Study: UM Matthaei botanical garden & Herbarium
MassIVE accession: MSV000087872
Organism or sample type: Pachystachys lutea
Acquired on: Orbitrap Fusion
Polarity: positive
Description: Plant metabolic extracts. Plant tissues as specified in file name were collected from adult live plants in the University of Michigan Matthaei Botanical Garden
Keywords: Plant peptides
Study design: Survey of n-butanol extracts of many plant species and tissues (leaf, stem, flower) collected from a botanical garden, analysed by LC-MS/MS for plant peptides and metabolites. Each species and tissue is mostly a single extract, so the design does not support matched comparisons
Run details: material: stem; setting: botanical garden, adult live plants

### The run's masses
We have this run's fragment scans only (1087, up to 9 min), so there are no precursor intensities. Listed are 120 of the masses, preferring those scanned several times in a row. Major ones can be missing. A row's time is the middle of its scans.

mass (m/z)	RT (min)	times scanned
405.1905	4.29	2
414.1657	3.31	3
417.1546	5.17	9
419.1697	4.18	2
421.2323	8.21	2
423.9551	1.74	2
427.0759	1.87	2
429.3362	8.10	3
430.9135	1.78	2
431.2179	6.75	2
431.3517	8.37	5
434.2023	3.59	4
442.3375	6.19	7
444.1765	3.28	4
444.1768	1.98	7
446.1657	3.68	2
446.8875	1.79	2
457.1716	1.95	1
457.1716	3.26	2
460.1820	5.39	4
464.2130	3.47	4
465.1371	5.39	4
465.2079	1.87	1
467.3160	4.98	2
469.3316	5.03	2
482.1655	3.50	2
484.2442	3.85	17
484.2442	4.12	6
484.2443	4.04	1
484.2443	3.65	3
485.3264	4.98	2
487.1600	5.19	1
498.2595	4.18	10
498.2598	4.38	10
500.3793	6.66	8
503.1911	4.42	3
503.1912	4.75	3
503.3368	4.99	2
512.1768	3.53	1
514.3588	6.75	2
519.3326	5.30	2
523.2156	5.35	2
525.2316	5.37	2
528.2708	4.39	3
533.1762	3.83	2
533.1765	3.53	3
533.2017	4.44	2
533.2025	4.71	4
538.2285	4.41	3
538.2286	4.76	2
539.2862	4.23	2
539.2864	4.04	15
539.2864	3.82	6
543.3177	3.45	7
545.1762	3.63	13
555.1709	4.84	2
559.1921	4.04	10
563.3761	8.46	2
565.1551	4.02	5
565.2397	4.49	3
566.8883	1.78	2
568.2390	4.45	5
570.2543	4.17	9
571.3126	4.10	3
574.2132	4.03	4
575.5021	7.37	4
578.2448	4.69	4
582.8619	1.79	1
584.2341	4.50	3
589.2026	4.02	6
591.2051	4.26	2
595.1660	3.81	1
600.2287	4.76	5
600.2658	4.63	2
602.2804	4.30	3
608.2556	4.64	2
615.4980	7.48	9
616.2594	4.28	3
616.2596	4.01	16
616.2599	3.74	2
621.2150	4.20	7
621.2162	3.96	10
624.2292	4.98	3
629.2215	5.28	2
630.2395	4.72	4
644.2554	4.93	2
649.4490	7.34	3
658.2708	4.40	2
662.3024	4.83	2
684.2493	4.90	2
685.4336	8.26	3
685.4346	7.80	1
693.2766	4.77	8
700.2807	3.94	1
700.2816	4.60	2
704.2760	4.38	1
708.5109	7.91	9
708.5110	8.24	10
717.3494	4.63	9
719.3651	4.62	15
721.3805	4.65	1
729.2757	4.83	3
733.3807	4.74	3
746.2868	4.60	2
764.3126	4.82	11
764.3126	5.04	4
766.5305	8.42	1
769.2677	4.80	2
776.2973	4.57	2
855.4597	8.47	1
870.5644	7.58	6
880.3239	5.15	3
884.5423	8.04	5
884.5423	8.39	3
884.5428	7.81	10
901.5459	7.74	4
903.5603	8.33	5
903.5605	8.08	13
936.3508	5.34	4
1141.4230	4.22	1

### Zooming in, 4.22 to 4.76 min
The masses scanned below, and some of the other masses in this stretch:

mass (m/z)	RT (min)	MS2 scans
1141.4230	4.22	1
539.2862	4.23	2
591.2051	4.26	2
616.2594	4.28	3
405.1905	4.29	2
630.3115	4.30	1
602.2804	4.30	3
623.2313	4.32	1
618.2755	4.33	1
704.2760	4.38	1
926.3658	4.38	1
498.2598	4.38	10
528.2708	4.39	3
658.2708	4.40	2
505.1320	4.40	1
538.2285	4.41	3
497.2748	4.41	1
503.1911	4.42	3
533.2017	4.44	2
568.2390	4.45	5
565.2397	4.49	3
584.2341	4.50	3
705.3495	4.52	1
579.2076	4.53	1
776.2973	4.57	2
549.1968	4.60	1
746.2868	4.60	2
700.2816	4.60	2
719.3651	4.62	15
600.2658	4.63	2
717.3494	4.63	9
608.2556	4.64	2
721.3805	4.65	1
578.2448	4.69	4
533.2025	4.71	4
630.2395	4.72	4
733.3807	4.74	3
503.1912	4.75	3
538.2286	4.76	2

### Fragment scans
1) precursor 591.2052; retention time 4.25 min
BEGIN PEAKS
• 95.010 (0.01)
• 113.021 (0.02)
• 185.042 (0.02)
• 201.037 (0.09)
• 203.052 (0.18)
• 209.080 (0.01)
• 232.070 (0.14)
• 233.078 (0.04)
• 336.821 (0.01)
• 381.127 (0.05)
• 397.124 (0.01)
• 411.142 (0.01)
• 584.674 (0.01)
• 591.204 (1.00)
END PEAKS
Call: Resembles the [M+Na]+ spectrum of a known compound (COc1ccc(C(OC2OC(CO)C(O)C(O)C2O)C(CO)Oc2ccc(C=CCO)cc2OC)cc1O, m/z 561.1942); the precursor differs by +CH2O. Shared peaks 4, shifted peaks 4. Ion C27H36NaO13+, neutral C27H36O13. The scaffold is a hypothesis.
Peaks: 591.204 precursor | 411.142 C21H24NaO7+ | 232.070 C11H13NaO4+• | 209.080 C11H13O4+ | 203.052 C6H12NaO6+ | 201.037 C6H10NaO6+ | 185.042 C6H10NaO5+ | 113.021 C3H6NaO3+

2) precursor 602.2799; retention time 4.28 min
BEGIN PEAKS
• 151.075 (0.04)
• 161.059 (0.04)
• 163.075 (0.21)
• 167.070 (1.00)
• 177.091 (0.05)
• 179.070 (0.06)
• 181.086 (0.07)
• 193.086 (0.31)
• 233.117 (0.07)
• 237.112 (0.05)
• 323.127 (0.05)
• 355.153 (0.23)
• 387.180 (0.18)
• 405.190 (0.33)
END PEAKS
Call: Tentatively COc1cc(CC(CO)C(COC2OC(CO)C(O)C(O)C2O)Cc2cc(OC)c(O)c(OC)c2)cc(OC)c1O or a related isomer (C28H40O13, [M+NH4]+). Confidence 0.51. Likely class: Lignan glycosides.
Structure candidates for C28H40O13 [M+NH4]+, most likely first: COc1cc(CC(CO)C(COC2OC(CO)C(O)C(O)C2O)Cc2cc(OC)c(O)c(OC)c2)cc(OC)c1O: 23% | COCC(Cc1cc(OC)c(O)c(OC)c1)C(COC1OC(CO)C(O)C(O)C1O)Cc1cc(O)c(O)c(OC)c1: 4% | COc1cc(CC(CO)C(CO)Cc2cc(OC)c(OC3OC(CO)C(O)C(O)C3O)c(OC)c2)cc(OC)c1O: 3% | not listed: 70%
Peaks: 405.190 C22H29O7+ | 323.127 C20H19O4+ | 237.112 C13H17O4+ | 233.117 C14H17O3+ | 193.086 C11H13O3+ | 181.086 C10H13O3+ | 179.070 C10H11O3+ | 177.091 C11H13O2+ | 167.070 C9H11O3+ | 163.075 C10H11O2+ | 151.075 C9H11O2+

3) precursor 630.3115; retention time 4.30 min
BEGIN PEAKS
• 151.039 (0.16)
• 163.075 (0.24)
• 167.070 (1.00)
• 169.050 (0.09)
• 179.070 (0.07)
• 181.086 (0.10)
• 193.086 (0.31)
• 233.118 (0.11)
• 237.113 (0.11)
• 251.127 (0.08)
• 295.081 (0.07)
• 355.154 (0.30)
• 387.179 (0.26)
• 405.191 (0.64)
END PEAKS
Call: Likely formula C30H44O13 ([M+NH4]+, ion C30H48NO13+). Confidence 0.96.
Peaks: 405.191 C22H29O7+ | 295.081 C14H15O7+ | 237.113 C13H17O4+ | 233.118 C14H17O3+ | 193.086 C11H13O3+ | 181.086 C10H13O3+ | 179.070 C10H11O3+ | 169.050 C8H9O4+ | 167.070 C9H11O3+ | 163.075 C10H11O2+ | 151.039 C8H7O3+

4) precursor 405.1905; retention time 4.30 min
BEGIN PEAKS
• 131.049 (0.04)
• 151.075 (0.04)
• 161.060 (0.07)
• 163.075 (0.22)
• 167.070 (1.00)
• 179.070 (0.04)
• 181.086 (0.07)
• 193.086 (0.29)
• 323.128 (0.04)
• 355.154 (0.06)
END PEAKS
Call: Composition C22H29O7+; not identified further. Confidence 1.00.
Peaks: 355.154 C21H23O5+ | 323.128 C20H19O4+ | 193.086 C11H13O3+ | 181.086 C10H13O3+ | 179.070 C10H11O3+ | 167.070 C9H11O3+ | 163.075 C10H11O2+ | 161.060 C10H9O2+ | 151.075 C9H11O2+

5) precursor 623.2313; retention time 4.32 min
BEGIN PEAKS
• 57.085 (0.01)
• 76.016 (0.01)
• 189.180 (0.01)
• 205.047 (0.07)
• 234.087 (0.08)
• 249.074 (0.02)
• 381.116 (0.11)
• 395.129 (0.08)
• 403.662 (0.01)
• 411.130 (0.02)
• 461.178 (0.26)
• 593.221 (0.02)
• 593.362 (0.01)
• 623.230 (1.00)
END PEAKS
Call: Likely formula C28H40O14 ([M+Na]+, ion C28H40NaO14+). Confidence 0.99. Likely class: Lignan glycosides.
Structure candidates for C28H40O14 [M+Na]+, most likely first: COc1cc(CCCO)cc(OC)c1OC(CO)C(O)c1cc(OC)c(OC2OC(CO)C(O)C(O)C2O)c(OC)c1 (in silico): 16% | not listed: 84%
Peaks: 623.230 precursor | 593.221 C27H38NaO13+ (CH2O lost) | 461.178 C22H30NaO9+ | 411.130 C19H23O10+ | 381.116 C16H22NaO9+ | 249.074 C11H14NaO5+ | 234.087 C11H15NaO4+• | 205.047 C9H10NaO4+

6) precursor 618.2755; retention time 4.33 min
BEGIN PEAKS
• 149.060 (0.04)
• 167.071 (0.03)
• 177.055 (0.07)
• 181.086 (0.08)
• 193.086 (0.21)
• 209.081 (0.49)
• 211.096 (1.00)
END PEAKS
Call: Comes out with scan 5, and together they fit one molecule, C28H40O14, as [M+Na]+ there and [M+NH4]+ here. So this ion is probably C28H44NO14+.
Structure candidates for C28H40O14 [M+NH4]+, most likely first: COc1cc(C(OC2OC(CO)C(O)C(O)C2O)C(CO)Oc2c(OC)cc(CCCO)cc2OC)cc(OC)c1O (in silico): 6% | COc1cc(CCCO)cc(OC)c1OC(CO)C(O)c1cc(OC)c(OC2OC(CO)C(O)C(O)C2O)c(OC)c1 (in silico): 4% | COc1cc(C(O)C(COC2OC(CO)C(O)C(O)C2O)Oc2c(OC)cc(CCCO)cc2OC)cc(OC)c1O (in silico): 3% | not listed: 87%
Peaks: 211.096 C11H15O4+ | 209.081 C11H13O4+ | 193.086 C11H13O3+ | 181.086 C10H13O3+ | 177.055 C10H9O3+

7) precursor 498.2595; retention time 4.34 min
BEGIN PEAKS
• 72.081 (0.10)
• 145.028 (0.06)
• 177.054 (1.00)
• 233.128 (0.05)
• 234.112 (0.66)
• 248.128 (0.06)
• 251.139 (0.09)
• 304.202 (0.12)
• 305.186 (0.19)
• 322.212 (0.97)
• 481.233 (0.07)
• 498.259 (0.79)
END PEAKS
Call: [M+H]+ of Di-feruloyl-spermidine (C27H35N3O6); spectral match. C(=CC(=O)NCCCCNCCCNC(=O)C=Cc1ccc(O)c(OC)c1)c1ccc(O)c(OC)c1. (Benzenoids / Phenols).
Peaks: 498.259 precursor | 322.212 C17H28N3O3+ | 305.186 C17H25N2O3+ | 234.112 C13H16NO3+ | 177.054 C10H9O3+ feruloyl acylium | 145.028 C9H5O2+

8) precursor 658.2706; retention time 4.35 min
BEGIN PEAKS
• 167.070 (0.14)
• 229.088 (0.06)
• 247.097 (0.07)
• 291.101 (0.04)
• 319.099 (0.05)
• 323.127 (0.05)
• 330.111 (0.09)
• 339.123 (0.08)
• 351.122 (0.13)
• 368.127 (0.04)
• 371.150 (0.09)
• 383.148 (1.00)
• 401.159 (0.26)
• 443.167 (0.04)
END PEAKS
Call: Likely formula C30H40O15 ([M+NH4]+, ion C30H44NO15+). Some main peaks are unassigned, so the spectrum may be mixed.

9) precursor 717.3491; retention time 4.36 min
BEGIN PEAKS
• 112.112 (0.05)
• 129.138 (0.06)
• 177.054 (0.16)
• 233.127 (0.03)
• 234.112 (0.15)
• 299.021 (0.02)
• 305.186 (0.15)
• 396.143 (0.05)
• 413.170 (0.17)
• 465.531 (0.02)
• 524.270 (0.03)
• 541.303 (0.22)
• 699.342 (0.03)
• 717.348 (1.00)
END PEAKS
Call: Likely formula C39H48N4O9 ([M+H]+, ion C39H49N4O9+). Confidence 0.94. Likely class: Cinnamic acids and derivatives.
Structure candidates for C39H48N4O9 [M+H]+, most likely first: COc1cc(C=CC(=O)NCCCNCCCCN(CCCNC(=O)C=Cc2ccc(O)c(OC)c2)C(=O)C=Cc2ccc(O)c(O)c2)ccc1O (in silico): 6% | COc1cc(C=CC(=O)NCCCNCCCCN(CCCNC(=O)C=Cc2ccc(O)c(O)c2)C(=O)C=Cc2ccc(O)c(OC)c2)ccc1O (in silico): 5% | COc1cc(C=CC(=O)C(CCNCCCCNCCCN)N(C(=O)C=Cc2ccc(O)c(O)c2)C(=O)C=Cc2ccc(O)c(OC)c2)ccc1O: 4% | not listed: 85%
Peaks: 717.348 precursor | 699.342 C39H47N4O8+ (H2O lost) | 541.303 C29H41N4O6+ | 524.270 C36H34N3O+ | 413.170 C22H25N2O6+ | 305.186 C17H25N2O3+ | 234.112 C13H16NO3+ | 177.054 C10H9O3+ | 129.138 C7H17N2+ | 112.112 C7H14N+

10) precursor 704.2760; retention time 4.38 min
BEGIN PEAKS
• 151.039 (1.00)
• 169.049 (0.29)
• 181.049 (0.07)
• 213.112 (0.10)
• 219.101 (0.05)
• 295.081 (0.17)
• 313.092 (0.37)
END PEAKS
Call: Likely formula C31H42O17 ([M+NH4]+, ion C31H46NO17+). Confidence 0.70.
Peaks: 313.092 C14H17O8+ | 295.081 C14H15O7+ | 219.101 C13H15O3+ | 213.112 C11H17O4+ | 181.049 C9H9O4+ | 169.049 C8H9O4+ | 151.039 C8H7O3+

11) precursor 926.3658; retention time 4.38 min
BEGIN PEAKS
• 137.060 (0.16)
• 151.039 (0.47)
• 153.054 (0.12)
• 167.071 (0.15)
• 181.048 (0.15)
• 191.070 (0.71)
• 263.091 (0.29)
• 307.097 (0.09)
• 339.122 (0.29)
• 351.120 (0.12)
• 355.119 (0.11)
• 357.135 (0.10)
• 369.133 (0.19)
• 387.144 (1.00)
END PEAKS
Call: Likely formula C43H56O21 ([M+NH4]+, ion C43H60NO21+). Confidence 0.93.
Structure candidates for C43H56O21 [M+NH4]+, most likely first: COc1cc(C(O)C(CO)Oc2c(OC)cc(C3OCC4C(c5ccc(OC6OC(CO)C(O)C(O)C6O)c(OC)c5)OCC34)cc2OC)ccc1OC1OC(CO)C(O)C(O)C1O: 11% | not listed: 89%
Peaks: 387.144 C21H23O7+ | 369.133 C21H21O6+ | 357.135 C20H21O6+ | 355.119 C20H19O6+ | 339.122 C20H19O5+ | 307.097 C19H15O4+ | 263.091 C14H15O5+ | 191.070 C11H11O3+ | 167.071 C9H11O3+ | 153.054 C8H9O3+ | 151.039 C8H7O3+ | 137.060 C8H9O2+

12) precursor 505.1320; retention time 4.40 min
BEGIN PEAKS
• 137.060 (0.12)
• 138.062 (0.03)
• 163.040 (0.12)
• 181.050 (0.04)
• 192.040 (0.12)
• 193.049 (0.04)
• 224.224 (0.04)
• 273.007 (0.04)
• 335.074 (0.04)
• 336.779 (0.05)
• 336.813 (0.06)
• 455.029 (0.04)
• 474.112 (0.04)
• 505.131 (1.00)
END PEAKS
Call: Likely formula C22H26O12 ([M+Na]+, ion C22H26NaO12+). Confidence 0.73.
Structure candidates for C22H26O12 [M+Na]+, most likely first: COc1cc(C(=O)OCC2OC(Oc3cc(O)c(OC)c(OC)c3)C(O)C(O)C2O)ccc1O: 30% | COc1cc(C(=O)OCC2OC(Oc3c(OC)cc(O)cc3OC)C(O)C(O)C2O)ccc1O: 9% | not listed: 61%
Peaks: 505.131 precursor | 474.112 C21H23NaO11+• | 335.074 C14H16NaO8+ | 192.040 C8H9NaO4+• | 181.050 C9H9O4+ | 163.040 C9H7O3+ | 137.060 C8H9O2+

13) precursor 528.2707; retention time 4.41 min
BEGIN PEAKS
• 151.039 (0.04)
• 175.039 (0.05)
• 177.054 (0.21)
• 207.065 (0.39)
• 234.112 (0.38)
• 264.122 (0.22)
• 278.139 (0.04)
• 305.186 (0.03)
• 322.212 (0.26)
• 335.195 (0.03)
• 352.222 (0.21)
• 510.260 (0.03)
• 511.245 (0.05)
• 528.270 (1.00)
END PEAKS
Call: Tentatively COc1cc(C=CC(=O)N(CCCCN)CCCNC(=O)C=Cc2cc(OC)c(O)c(OC)c2)ccc1O or a related isomer (C28H37N3O7, [M+H]+). Confidence 0.53.
Structure candidates for C28H37N3O7 [M+H]+, most likely first: COc1cc(C=CC(=O)N(CCCCN)CCCNC(=O)C=Cc2cc(OC)c(O)c(OC)c2)ccc1O: 24% | COc1cc(C=CC(=O)NCCCCNCCCNC(=O)C=Cc2cc(OC)c(O)c(OC)c2)ccc1O: 14% | COc1cc(C=CC(=O)NCCCCN(CCCN)C(=O)C=Cc2cc(OC)c(O)c(OC)c2)ccc1O: 9% | COc1cc(C=CC(=O)NCCCNCCCCNC(=O)C=Cc2cc(OC)c(O)c(OC)c2)ccc1O: 6% | COc1cc(C=CC(=O)NCCCN(CCCCN)C(=O)C=Cc2cc(OC)c(O)c(OC)c2)ccc1O: 6% | not listed: 41%
Peaks: 528.270 precursor | 511.245 C28H35N2O7+ (NH3 lost) | 510.260 C28H36N3O6+ (H2O lost) | 352.222 C18H30N3O4+ | 322.212 C17H28N3O3+ | 305.186 C17H25N2O3+ | 278.139 C15H20NO4+ | 264.122 C14H18NO4+ | 234.112 C13H16NO3+ | 207.065 C11H11O4+ | 177.054 C10H9O3+ | 175.039 C10H7O3+ | 151.039 C8H7O3+

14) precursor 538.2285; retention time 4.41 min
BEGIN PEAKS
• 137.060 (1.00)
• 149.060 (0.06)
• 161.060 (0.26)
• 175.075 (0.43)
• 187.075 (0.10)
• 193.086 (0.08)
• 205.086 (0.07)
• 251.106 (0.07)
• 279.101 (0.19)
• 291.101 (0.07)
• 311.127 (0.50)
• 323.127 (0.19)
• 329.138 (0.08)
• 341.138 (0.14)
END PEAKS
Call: Tentatively COc1cc(C2Oc3c(OC)cc(C=CCO)cc3C2COC2OC(CO)C(O)C(O)C2O)ccc1O or a related isomer (C26H32O11, [M+NH4]+). Confidence 0.51.
Peaks: 341.138 C20H21O5+ | 329.138 C19H21O5+ | 311.127 C19H19O4+ | 291.101 C19H15O3+ | 279.101 C18H15O3+ | 251.106 C17H15O2+ | 205.086 C12H13O3+ | 193.086 C11H13O3+ | 187.075 C12H11O2+ | 175.075 C11H11O2+ | 161.060 C10H9O2+ | 149.060 C9H9O2+ | 137.060 C8H9O2+

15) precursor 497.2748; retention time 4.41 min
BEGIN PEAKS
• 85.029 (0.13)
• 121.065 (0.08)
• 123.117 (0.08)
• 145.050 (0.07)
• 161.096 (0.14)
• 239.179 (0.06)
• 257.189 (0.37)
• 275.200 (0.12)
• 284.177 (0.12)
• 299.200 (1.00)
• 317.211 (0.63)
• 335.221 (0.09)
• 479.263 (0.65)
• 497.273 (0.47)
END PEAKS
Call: Best ion formula, uncertain: C26H41O9+. Confidence 0.68.
Peaks: 497.273 precursor | 479.263 C26H39O8+ (H2O lost) | 335.221 C20H31O4+ | 317.211 C20H29O3+ | 299.200 C20H27O2+ | 284.177 C19H24O2+• | 275.200 C18H27O2+ | 257.189 C18H25O+ | 239.179 C18H23+ | 161.096 C11H13O+ | 145.050 C6H9O4+ | 123.117 C9H15+ | 121.065 C8H9O+ | 85.029 C4H5O2+

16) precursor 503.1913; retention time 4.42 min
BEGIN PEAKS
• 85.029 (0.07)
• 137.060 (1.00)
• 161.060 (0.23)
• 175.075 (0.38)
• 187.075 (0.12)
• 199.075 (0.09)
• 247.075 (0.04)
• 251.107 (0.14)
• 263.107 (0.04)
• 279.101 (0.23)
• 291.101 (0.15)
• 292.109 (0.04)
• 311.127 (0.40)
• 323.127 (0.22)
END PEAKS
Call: Elutes with scan 14, and together they fit one molecule, C26H32O11, as [M+NH4]+ there and [M+H-H2O]+ here. That would make the ion C26H31O10+.
Peaks: 323.127 C20H19O4+ | 311.127 C19H19O4+ | 291.101 C19H15O3+ | 279.101 C18H15O3+ | 263.107 C18H15O2+ | 251.107 C17H15O2+ | 247.075 C17H11O2+ | 199.075 C13H11O2+ | 187.075 C12H11O2+ | 175.075 C11H11O2+ | 161.060 C10H9O2+ | 137.060 C8H9O2+ | 85.029 C4H5O2+

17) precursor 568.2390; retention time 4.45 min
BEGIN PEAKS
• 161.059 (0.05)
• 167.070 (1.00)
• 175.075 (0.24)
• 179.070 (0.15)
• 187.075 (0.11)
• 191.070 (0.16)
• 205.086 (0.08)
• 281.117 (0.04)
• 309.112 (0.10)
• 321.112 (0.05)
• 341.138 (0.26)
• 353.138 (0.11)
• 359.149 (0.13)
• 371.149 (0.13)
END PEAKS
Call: Tentatively Scorzonoside, COc1cc(C2Oc3c(OC)cc(C=CCO)cc3C2CO)cc(OC)c1OC1OC(CO)C(O)C(O)C1O or a related isomer (C27H34O12, [M+NH4]+). Confidence 0.52. Likely class: 2-arylbenzofuran flavonoids.
Structure candidates for C27H34O12 [M+NH4]+, most likely first: Scorzonoside, COc1cc(C2Oc3c(OC)cc(C=CCO)cc3C2CO)cc(OC)c1OC1OC(CO)C(O)C(O)C1O: 13% | COc1cc(C2Oc3c(OC)cc(C=CCO)cc3C2COC2OC(CO)C(O)C(O)C2O)cc(OC)c1O: 4% | not listed: 83%
Peaks: 371.149 C21H23O6+ | 359.149 C20H23O6+ | 341.138 C20H21O5+ | 309.112 C19H17O4+ | 281.117 C18H17O3+ | 205.086 C12H13O3+ | 191.070 C11H11O3+ | 187.075 C12H11O2+ | 179.070 C10H11O3+ | 175.075 C11H11O2+ | 167.070 C9H11O3+ | 161.059 C10H9O2+

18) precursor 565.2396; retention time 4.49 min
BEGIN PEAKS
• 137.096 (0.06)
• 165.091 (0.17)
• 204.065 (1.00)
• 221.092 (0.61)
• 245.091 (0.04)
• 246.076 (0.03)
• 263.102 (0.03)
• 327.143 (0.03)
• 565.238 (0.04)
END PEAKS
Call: Best ion formula, uncertain: C27H37N2O11+. Confidence 0.76.
Peaks: 565.238 precursor | 245.091 C13H13N2O3+ | 221.092 C11H13N2O3+ | 204.065 C11H10NO3+ | 165.091 C10H13O2+ | 137.096 C9H13O+

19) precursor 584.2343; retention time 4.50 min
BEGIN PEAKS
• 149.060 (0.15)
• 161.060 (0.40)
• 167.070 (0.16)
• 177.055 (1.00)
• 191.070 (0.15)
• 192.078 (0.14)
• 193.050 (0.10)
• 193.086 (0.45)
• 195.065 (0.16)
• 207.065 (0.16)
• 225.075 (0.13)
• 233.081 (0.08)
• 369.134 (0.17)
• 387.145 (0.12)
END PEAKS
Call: Likely formula C27H34O13 ([M+NH4]+, ion C27H38NO13+). Confidence 1.00. Likely class: Benzodioxanes.
Structure candidates for C27H34O13 [M+NH4]+, most likely first: COc1cc(C=CCO)cc2c1OC(CO)C(c1cc(OC)c(OC3OC(CO)C(O)C(O)C3O)c(OC)c1)O2 (in silico): 15% | not listed: 85%
Peaks: 387.145 C21H23O7+ | 233.081 C13H13O4+ | 225.075 C11H13O5+ | 207.065 C11H11O4+ | 195.065 C10H11O4+ | 193.086 C11H13O3+ | 193.050 C10H9O4+ | 192.078 C11H12O3+• | 191.070 C11H11O3+ | 177.055 C10H9O3+ | 167.070 C9H11O3+ | 161.060 C10H9O2+ | 149.060 C9H9O2+

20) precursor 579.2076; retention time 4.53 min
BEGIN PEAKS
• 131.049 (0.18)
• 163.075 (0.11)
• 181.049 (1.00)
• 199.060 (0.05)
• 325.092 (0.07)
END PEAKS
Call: Composition C28H35O13+; not identified further. Confidence 0.93. Likely class: Lignan glycosides. A better scan would help confirm this.
Peaks: 325.092 C15H17O8+ | 199.060 C9H11O5+ | 181.049 C9H9O4+ | 163.075 C10H11O2+ | 131.049 C9H7O+

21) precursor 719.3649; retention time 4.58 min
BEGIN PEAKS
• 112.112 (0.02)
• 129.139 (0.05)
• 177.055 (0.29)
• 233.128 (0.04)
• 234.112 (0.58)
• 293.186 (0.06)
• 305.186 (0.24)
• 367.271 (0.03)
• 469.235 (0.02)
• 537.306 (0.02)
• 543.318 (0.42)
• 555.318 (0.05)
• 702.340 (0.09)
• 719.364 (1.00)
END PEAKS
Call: Likely formula C39H50N4O9 ([M+H]+, ion C39H51N4O9+). Confidence 0.99.
Structure candidates for C39H50N4O9 [M+H]+, most likely first: COc1cc(C=CC(=O)NCCCNCCCCN(CCCNC(=O)C=Cc2ccc(O)c(OC)c2)C(=O)CCc2ccc(O)c(O)c2)ccc1O (in silico): 16% | COc1cc(C=CC(=O)NCCCN(CCCCNCCCNC(=O)CCc2ccc(O)c(O)c2)C(=O)C=Cc2ccc(O)c(OC)c2)ccc1O (in silico): 3% | not listed: 81%
Peaks: 719.364 precursor | 702.340 C39H48N3O9+ (NH3 lost) | 555.318 C30H43N4O6+ | 543.318 C29H43N4O6+ | 305.186 C17H25N2O3+ | 293.186 C16H25N2O3+ | 234.112 C13H16NO3+ | 233.128 C13H17N2O2+ | 177.055 C10H9O3+ | 129.139 C7H17N2+ | 112.112 C7H14N+

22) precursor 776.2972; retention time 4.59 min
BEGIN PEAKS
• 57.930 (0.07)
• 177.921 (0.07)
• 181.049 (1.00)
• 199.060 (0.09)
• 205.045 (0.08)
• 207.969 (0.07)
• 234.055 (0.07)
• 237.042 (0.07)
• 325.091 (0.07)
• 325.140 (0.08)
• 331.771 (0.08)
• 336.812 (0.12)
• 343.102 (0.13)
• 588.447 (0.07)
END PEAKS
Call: Likely formula C34H46O19 ([M+NH4]+, ion C34H50NO19+). Confidence 0.85. Likely class: Tannins.
Peaks: 343.102 C15H19O9+ | 325.091 C15H17O8+ | 234.055 C15H8NO2+ | 199.060 C9H11O5+ | 181.049 C9H9O4+

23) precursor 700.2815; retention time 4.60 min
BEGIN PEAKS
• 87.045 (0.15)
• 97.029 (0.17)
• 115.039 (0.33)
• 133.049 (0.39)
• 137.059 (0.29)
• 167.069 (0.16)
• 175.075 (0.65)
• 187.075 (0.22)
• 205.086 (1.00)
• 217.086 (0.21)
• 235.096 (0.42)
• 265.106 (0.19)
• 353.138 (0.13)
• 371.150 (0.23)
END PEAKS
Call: Likely formula C32H42O16 ([M+NH4]+, ion C32H46NO16+). Confidence 1.00. Likely class: Lignan glycosides.
Peaks: 371.150 C21H23O6+ | 353.138 C21H21O5+ | 265.106 C14H17O5+ | 235.096 C13H15O4+ | 217.086 C13H13O3+ | 205.086 C12H13O3+ | 187.075 C12H11O2+ | 175.075 C11H11O2+ | 167.069 C9H11O3+ | 137.059 C8H9O2+ | 133.049 C5H9O4+ | 115.039 C5H7O3+ | 97.029 C5H5O2+ | 87.045 C4H7O2+

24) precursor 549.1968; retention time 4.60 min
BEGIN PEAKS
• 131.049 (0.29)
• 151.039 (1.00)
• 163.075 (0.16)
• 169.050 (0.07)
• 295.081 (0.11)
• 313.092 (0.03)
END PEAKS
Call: Best ion formula, uncertain: C27H33O12+. Confidence 0.86.
Peaks: 295.081 C14H15O7+ | 169.050 C8H9O4+ | 163.075 C10H11O2+ | 151.039 C8H7O3+ | 131.049 C9H7O+

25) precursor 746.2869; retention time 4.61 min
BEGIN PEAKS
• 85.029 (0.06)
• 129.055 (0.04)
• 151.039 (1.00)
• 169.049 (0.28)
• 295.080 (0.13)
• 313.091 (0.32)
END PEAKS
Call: Likely formula C33H44O18 ([M+NH4]+, ion C33H48NO18+). Confidence 0.97. Likely class: Tannins.
Peaks: 313.091 C14H17O8+ | 295.080 C14H15O7+ | 169.049 C8H9O4+ | 151.039 C8H7O3+ | 85.029 C4H5O2+

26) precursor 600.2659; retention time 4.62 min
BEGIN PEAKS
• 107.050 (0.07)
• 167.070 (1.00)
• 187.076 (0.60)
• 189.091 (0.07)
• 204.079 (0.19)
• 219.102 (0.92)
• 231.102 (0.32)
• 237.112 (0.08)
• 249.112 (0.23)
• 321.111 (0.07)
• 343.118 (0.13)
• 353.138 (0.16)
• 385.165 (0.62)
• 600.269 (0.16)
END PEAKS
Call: Likely formula C28H38O13 ([M+NH4]+, ion C28H42NO13+). Confidence 0.78.
Peaks: 600.269 precursor | 249.112 C14H17O4+ | 237.112 C13H17O4+ | 231.102 C14H15O3+ | 219.102 C13H15O3+ | 204.079 C12H12O3+• | 189.091 C12H13O2+ | 187.076 C12H11O2+ | 167.070 C9H11O3+ | 107.050 C7H7O+

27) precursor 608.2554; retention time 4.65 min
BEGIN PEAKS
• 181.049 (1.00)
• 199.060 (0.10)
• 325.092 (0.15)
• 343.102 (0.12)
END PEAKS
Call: Likely formula C26H38O15 ([M+NH4]+, ion C26H42NO15+). Confidence 0.97.
Peaks: 343.102 C15H19O9+ | 325.092 C15H17O8+ | 199.060 C9H11O5+ | 181.049 C9H9O4+

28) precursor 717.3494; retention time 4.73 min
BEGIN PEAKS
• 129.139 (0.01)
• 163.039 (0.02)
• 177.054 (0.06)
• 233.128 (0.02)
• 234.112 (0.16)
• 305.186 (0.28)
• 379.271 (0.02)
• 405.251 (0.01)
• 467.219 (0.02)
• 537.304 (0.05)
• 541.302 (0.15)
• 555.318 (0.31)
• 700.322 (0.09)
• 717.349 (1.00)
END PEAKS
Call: Likely formula C39H48N4O9 ([M+H]+, ion C39H49N4O9+). Confidence 0.98.
Structure candidates for C39H48N4O9 [M+H]+, most likely first: COc1cc(C=CC(=O)NCCCNCCCCN(CCCNC(=O)C=Cc2ccc(O)c(OC)c2)C(=O)C=Cc2ccc(O)c(O)c2)ccc1O (in silico): 15% | COc1cc(C=CC(=O)C(CCNCCCCNCCCN)N(C(=O)C=Cc2ccc(O)c(O)c2)C(=O)C=Cc2ccc(O)c(OC)c2)ccc1O: 5% | COc1cc(C=CC(=O)NCCCNCCCCN(CCCNC(=O)C=Cc2ccc(O)c(O)c2)C(=O)C=Cc2ccc(O)c(OC)c2)ccc1O (in silico): 3% | not listed: 77%
Peaks: 717.349 precursor | 700.322 C39H46N3O9+ (NH3 lost) | 555.318 C30H43N4O6+ | 541.302 C29H41N4O6+ | 467.219 C26H31N2O6+ | 305.186 C17H25N2O3+ | 234.112 C13H16NO3+ | 233.128 C13H17N2O2+ | 177.054 C10H9O3+ | 163.039 C9H7O3+ | 129.139 C7H17N2+

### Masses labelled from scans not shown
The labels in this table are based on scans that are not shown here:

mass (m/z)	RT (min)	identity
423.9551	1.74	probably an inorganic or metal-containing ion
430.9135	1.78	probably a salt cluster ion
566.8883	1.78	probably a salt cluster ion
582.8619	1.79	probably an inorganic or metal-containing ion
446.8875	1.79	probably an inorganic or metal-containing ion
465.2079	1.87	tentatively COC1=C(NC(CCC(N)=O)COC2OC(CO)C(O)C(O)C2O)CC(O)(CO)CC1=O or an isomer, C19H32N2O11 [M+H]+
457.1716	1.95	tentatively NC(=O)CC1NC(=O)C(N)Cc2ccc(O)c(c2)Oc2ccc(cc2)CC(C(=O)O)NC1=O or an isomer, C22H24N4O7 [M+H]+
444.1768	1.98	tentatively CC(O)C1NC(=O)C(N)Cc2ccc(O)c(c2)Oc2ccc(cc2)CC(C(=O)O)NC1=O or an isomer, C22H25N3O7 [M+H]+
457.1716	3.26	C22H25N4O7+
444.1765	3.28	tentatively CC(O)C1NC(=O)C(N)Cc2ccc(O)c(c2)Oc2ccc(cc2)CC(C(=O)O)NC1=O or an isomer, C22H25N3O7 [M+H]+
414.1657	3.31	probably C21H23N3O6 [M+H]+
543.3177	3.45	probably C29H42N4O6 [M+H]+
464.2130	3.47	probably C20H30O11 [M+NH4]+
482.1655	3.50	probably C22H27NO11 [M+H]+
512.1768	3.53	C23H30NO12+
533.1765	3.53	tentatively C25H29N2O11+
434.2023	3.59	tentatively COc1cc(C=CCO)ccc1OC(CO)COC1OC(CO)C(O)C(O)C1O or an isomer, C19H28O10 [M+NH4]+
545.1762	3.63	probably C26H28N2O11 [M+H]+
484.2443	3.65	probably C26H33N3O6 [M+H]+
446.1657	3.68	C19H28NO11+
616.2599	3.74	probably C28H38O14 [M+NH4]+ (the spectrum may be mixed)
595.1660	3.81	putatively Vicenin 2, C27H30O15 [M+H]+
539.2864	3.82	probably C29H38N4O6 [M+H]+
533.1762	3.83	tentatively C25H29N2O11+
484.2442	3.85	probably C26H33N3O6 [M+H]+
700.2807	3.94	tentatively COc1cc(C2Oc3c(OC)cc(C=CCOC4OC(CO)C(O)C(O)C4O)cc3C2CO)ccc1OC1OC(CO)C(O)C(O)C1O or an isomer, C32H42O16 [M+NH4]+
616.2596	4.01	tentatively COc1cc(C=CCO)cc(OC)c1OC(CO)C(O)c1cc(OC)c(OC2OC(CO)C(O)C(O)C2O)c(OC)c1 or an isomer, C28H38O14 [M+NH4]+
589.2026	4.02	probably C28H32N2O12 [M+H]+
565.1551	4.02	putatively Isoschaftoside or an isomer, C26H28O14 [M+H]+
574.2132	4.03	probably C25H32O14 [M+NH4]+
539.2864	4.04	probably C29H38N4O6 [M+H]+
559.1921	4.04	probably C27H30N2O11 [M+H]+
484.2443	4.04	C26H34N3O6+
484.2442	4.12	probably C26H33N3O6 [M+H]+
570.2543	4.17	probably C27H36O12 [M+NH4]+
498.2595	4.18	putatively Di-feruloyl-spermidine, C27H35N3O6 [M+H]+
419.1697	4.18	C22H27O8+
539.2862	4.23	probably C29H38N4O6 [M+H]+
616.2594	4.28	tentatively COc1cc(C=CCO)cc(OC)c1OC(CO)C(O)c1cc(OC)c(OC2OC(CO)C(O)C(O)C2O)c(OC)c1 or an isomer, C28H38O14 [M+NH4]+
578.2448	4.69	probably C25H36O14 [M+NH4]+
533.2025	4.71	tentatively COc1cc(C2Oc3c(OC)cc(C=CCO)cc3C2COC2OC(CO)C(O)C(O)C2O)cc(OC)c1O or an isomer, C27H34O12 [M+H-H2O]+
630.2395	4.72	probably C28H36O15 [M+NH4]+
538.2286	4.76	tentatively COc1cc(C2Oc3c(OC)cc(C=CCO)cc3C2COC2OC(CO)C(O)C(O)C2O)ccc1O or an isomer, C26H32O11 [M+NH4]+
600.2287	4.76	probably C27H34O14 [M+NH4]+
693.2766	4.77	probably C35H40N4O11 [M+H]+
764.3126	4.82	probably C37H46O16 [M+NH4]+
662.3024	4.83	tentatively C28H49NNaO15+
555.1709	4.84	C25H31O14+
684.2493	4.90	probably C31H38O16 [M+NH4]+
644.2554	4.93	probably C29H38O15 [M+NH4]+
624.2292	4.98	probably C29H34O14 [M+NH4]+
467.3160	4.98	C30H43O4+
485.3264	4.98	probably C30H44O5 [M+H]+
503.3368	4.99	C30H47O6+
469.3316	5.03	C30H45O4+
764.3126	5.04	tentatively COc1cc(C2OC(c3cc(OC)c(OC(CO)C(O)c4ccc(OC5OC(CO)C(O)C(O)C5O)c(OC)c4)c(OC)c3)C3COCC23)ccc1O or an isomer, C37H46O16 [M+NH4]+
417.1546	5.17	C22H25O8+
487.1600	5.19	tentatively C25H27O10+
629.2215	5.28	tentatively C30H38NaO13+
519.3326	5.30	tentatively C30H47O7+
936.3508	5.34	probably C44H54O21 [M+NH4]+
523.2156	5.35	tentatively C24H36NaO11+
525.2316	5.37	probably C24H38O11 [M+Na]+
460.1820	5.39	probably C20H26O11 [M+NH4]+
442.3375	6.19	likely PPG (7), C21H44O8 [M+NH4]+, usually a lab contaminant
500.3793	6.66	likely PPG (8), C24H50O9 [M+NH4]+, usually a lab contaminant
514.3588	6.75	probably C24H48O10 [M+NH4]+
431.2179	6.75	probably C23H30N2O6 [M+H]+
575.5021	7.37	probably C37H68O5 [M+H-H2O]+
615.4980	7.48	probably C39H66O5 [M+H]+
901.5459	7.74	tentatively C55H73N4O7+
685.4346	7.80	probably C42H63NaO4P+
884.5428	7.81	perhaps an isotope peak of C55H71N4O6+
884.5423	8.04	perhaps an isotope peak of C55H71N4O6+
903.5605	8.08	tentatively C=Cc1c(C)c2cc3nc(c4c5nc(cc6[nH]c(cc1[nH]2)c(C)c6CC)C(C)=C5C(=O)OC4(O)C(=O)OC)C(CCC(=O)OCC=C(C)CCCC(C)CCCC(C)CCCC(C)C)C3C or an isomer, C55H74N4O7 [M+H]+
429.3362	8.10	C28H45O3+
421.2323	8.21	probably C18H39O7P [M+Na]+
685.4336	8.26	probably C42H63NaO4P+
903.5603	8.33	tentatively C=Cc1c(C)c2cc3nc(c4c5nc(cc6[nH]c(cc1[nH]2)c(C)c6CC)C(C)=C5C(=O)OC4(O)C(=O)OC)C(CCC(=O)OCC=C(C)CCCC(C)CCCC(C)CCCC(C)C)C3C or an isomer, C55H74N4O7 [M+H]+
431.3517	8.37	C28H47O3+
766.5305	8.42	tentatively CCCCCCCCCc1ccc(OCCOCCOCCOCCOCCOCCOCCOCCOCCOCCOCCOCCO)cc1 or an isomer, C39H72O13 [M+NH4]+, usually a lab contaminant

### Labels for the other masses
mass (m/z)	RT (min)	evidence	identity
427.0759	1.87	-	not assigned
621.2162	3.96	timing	probably [M+Na]+ of the molecule that gives 616.2596 (C28H38O14)
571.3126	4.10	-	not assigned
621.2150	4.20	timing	probably [M+Na]+ of the molecule that gives 616.2594 (C28H38O14)
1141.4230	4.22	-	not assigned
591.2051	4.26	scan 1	probably C27H36O13 [M+Na]+
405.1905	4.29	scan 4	C22H29O7+
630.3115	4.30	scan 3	probably C30H44O13 [M+NH4]+
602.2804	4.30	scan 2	tentatively COc1cc(CC(CO)C(COC2OC(CO)C(O)C(O)C2O)Cc2cc(OC)c(O)c(OC)c2)cc(OC)c1O or an isomer, C28H40O13 [M+NH4]+
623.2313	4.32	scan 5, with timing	probably [M+Na]+ of the molecule that gives 618.2755 (C28H40O14)
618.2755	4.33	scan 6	probably C28H40O14 [M+NH4]+
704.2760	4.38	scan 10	probably C31H42O17 [M+NH4]+
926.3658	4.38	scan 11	probably C43H56O21 [M+NH4]+
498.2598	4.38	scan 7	putatively Di-feruloyl-spermidine, C27H35N3O6 [M+H]+
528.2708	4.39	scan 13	tentatively COc1cc(C=CC(=O)N(CCCCN)CCCNC(=O)C=Cc2cc(OC)c(O)c(OC)c2)ccc1O or an isomer, C28H37N3O7 [M+H]+
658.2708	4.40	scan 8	probably C30H40O15 [M+NH4]+ (the spectrum may be mixed)
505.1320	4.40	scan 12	probably C22H26O12 [M+Na]+
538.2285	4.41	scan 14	tentatively COc1cc(C2Oc3c(OC)cc(C=CCO)cc3C2COC2OC(CO)C(O)C(O)C2O)ccc1O or an isomer, C26H32O11 [M+NH4]+
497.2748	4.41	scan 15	tentatively C26H41O9+
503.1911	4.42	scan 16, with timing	probably [M+H-H2O]+ of the molecule that gives 538.2285 (C26H32O11)
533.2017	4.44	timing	probably [M+H-H2O]+ of the molecule that gives 568.2390 (tentatively Scorzonoside or an isomer)
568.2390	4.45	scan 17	tentatively Scorzonoside or an isomer, C27H34O12 [M+NH4]+
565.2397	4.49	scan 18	tentatively C27H37N2O11+
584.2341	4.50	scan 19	probably C27H34O13 [M+NH4]+
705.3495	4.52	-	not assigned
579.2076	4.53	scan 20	probably C28H35O13+
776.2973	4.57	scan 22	probably C34H46O19 [M+NH4]+
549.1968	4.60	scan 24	tentatively C27H33O12+
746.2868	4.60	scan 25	probably C33H44O18 [M+NH4]+
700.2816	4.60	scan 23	probably C32H42O16 [M+NH4]+
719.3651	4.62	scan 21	probably C39H50N4O9 [M+H]+
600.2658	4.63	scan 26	probably C28H38O13 [M+NH4]+
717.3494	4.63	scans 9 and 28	probably C39H48N4O9 [M+H]+
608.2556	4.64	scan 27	probably C26H38O15 [M+NH4]+
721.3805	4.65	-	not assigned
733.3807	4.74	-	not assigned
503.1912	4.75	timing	probably [M+H-H2O]+ of the molecule that gives 538.2286 (C26H32O11)
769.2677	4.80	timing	probably [M+Na]+ of the molecule that gives 764.3126 (C37H46O16)
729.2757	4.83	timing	probably [M+H-H2O]+ of the molecule that gives 764.3126 (C37H46O16)
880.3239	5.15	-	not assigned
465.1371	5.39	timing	probably [M+Na]+ of the molecule that gives 460.1820 (C20H26O11)
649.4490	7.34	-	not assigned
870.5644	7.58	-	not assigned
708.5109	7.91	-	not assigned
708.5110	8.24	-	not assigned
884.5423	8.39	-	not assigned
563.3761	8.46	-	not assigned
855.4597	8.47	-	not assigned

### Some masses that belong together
- At 4.01 min, 2 masses probably come from one molecule, tentatively COc1cc(C=CCO)cc(OC)c1OC(CO)C(O)c1cc(OC)c(OC2OC(CO)C(O)C(O)C2O)c(OC)c1 or an isomer (C28H38O14): 616.2596 [M+NH4]+ and 621.2162 [M+Na]+.
- At 4.28 min, 2 masses probably come from one molecule, tentatively COc1cc(C=CCO)cc(OC)c1OC(CO)C(O)c1cc(OC)c(OC2OC(CO)C(O)C(O)C2O)c(OC)c1 or an isomer (C28H38O14): 616.2594 [M+NH4]+ and 621.2150 [M+Na]+.
- At 4.33 min, 2 masses probably come from one molecule, C28H40O14: 618.2755 [M+NH4]+ and 623.2313 [M+Na]+.
- At 4.41 min, 2 masses probably come from one molecule, tentatively COc1cc(C2Oc3c(OC)cc(C=CCO)cc3C2COC2OC(CO)C(O)C(O)C2O)ccc1O or an isomer (C26H32O11): 538.2285 [M+NH4]+ and 503.1911 [M+H-H2O]+.
- At 4.45 min, 2 masses probably come from one molecule, tentatively Scorzonoside or an isomer (C27H34O12): 568.2390 [M+NH4]+ and 533.2017 [M+H-H2O]+.
- At 4.76 min, 2 masses probably come from one molecule, tentatively COc1cc(C2Oc3c(OC)cc(C=CCO)cc3C2COC2OC(CO)C(O)C(O)C2O)ccc1O or an isomer (C26H32O11): 538.2286 [M+NH4]+ and 503.1912 [M+H-H2O]+.
- At 4.82 min, 3 masses probably come from one molecule, C37H46O16: 764.3126 [M+NH4]+, 769.2677 [M+Na]+ and 729.2757 [M+H-H2O]+.
- At 5.39 min, 2 masses probably come from one molecule, C20H26O11: 460.1820 [M+NH4]+ and 465.1371 [M+Na]+.